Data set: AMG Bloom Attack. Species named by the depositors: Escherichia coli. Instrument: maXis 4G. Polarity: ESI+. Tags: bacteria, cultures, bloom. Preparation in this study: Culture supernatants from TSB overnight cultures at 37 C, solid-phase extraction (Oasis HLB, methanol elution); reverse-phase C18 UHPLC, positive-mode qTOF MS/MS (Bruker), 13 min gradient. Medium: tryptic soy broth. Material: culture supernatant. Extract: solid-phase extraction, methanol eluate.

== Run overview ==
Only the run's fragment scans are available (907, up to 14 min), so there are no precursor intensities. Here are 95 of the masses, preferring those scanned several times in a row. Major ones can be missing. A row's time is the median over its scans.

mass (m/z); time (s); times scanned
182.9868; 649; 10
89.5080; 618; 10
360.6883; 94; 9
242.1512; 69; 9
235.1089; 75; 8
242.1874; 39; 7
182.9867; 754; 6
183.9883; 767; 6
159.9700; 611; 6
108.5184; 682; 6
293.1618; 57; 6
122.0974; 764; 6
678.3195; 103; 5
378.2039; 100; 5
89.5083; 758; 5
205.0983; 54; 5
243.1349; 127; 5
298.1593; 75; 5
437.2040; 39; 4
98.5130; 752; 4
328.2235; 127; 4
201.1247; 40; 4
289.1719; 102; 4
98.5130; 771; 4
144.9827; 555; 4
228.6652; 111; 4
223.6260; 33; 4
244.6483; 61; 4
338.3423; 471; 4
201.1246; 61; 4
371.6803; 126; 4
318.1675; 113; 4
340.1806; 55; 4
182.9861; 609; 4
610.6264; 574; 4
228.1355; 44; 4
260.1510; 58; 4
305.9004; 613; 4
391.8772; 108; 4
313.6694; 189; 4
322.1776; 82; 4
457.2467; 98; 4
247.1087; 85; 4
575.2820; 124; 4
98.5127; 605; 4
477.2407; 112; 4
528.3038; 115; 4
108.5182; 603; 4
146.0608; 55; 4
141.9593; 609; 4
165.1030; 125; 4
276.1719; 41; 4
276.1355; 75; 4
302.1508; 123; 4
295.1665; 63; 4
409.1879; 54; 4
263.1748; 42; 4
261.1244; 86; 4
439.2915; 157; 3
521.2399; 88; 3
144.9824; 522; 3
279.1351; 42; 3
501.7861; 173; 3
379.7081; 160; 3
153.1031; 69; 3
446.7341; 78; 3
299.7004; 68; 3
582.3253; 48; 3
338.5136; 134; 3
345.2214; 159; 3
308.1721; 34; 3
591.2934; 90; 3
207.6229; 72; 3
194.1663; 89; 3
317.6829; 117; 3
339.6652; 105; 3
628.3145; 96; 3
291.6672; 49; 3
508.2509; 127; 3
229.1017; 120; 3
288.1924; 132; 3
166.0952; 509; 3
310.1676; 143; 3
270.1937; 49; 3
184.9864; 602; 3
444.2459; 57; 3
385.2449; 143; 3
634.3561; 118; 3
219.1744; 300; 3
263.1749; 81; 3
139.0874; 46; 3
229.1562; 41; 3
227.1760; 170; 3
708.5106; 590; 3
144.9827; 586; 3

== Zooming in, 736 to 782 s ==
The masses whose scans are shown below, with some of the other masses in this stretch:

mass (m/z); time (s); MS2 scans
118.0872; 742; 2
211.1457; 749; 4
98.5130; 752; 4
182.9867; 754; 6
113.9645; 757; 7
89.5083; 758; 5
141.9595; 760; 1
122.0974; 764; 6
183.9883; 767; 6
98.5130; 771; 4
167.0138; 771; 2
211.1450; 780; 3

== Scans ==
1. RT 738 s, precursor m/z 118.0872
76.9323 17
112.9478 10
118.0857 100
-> Ion formula C5H12NO2+; adduct and structure open. A better scan would help confirm this.

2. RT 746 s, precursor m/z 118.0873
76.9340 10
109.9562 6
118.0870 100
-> Ion formula C5H12NO2+; adduct and structure open. A better scan would help confirm this.

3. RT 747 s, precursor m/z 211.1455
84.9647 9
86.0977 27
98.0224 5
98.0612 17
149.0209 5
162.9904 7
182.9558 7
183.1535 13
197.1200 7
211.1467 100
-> Low-mass fragments fit 98.0612 C5H8NO+, 86.0977 C5H12N+. Commonly read as 86.0977 (leucine or isoleucine immonium), though other structures fit.

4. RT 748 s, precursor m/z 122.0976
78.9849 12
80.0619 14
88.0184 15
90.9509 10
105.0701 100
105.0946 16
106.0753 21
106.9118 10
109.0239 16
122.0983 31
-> Ion formula C8H12N+; adduct and structure open. A better scan would help confirm this.
Peaks: 105.0701 = C8H9+ loss of NH3

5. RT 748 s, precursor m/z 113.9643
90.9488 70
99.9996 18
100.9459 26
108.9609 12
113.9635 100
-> Reads as iron adduct ion (FeC2H4NO+).

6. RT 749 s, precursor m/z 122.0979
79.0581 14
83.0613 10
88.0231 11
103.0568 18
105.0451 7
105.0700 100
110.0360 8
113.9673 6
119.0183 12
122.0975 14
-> Neutral losses: NH3 to 105.0700. Low-mass fragments fit 105.0700 C8H9+.

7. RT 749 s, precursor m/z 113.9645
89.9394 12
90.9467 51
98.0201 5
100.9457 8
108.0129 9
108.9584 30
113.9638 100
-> Reads as iron adduct ion (FeC2H4NO+). A better scan would help confirm this.

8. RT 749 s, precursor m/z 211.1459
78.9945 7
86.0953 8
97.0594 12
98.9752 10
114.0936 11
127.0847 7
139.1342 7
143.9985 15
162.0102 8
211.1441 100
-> Ion formula C11H19N2O2+; adduct and structure open. A better scan would help confirm this.

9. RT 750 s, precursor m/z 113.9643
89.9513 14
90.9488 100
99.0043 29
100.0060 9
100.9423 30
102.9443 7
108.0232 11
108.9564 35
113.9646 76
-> Likely inorganic or metal-containing ion.

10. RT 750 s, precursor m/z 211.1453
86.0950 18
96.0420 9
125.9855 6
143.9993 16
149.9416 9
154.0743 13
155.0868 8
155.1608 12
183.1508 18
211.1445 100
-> Ion formula C11H19N2O2+; adduct and structure open. A better scan would help confirm this.

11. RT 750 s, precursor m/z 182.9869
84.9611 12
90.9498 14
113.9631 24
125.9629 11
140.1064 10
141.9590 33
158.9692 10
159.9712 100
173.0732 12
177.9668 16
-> Likely inorganic or metal-containing ion. A better scan would help confirm this.

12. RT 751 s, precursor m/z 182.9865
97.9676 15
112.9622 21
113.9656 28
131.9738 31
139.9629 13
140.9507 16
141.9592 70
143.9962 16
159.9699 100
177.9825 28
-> Likely inorganic or metal-containing ion. A better scan would help confirm this.

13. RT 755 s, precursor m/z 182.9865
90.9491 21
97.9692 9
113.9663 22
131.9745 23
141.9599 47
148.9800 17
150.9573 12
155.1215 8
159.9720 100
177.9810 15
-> Likely inorganic or metal-containing ion.

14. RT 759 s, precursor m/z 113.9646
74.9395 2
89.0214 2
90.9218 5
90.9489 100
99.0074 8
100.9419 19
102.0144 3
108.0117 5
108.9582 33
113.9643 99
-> Likely inorganic or metal-containing ion.

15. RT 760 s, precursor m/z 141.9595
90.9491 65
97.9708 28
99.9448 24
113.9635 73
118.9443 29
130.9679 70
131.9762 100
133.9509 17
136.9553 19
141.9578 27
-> Likely inorganic or metal-containing ion.

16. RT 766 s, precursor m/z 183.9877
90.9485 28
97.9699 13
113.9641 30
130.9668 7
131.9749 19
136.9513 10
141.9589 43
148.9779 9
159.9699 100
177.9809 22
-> Likely inorganic or metal-containing ion.

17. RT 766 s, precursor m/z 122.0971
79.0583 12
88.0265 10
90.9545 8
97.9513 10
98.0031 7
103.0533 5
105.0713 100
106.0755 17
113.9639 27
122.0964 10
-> Ion formula C8H12N+; adduct and structure open. A better scan would help confirm this.

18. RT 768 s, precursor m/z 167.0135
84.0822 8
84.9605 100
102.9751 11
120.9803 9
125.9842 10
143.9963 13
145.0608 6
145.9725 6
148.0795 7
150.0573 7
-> Reads as calcium adduct ion (CaC5H7N2O2+). A better scan would help confirm this.

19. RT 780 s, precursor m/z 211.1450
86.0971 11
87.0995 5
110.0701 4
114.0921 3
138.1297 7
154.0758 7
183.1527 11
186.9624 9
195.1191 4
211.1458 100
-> [M+H]+ of C11H18N2O2; a weak lead is Cyclo(proline-leucine), CC(C)CC1NC(=O)C2CCCN2C1=O or something close to it.

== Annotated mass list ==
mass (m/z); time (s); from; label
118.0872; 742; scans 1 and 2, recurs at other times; probably C5H12NO2+ (perhaps background, or a peak's tail)
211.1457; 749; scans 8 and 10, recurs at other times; probably C11H19N2O2+ (perhaps background, or a peak's tail)
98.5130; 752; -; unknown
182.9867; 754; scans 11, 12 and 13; probably an inorganic or metal-containing ion
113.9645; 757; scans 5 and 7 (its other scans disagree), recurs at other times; probably an iron adduct ion (perhaps background, or a peak's tail)
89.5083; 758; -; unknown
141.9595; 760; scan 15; probably an inorganic or metal-containing ion
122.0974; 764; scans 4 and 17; probably C8H12N+
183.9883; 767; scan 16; probably an inorganic or metal-containing ion
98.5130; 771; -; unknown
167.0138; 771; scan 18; probably a calcium adduct ion
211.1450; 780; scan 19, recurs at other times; tentatively Cyclo(proline-leucine) or an isomer, C11H18N2O2 [M+H]+ (perhaps background, or a peak's tail)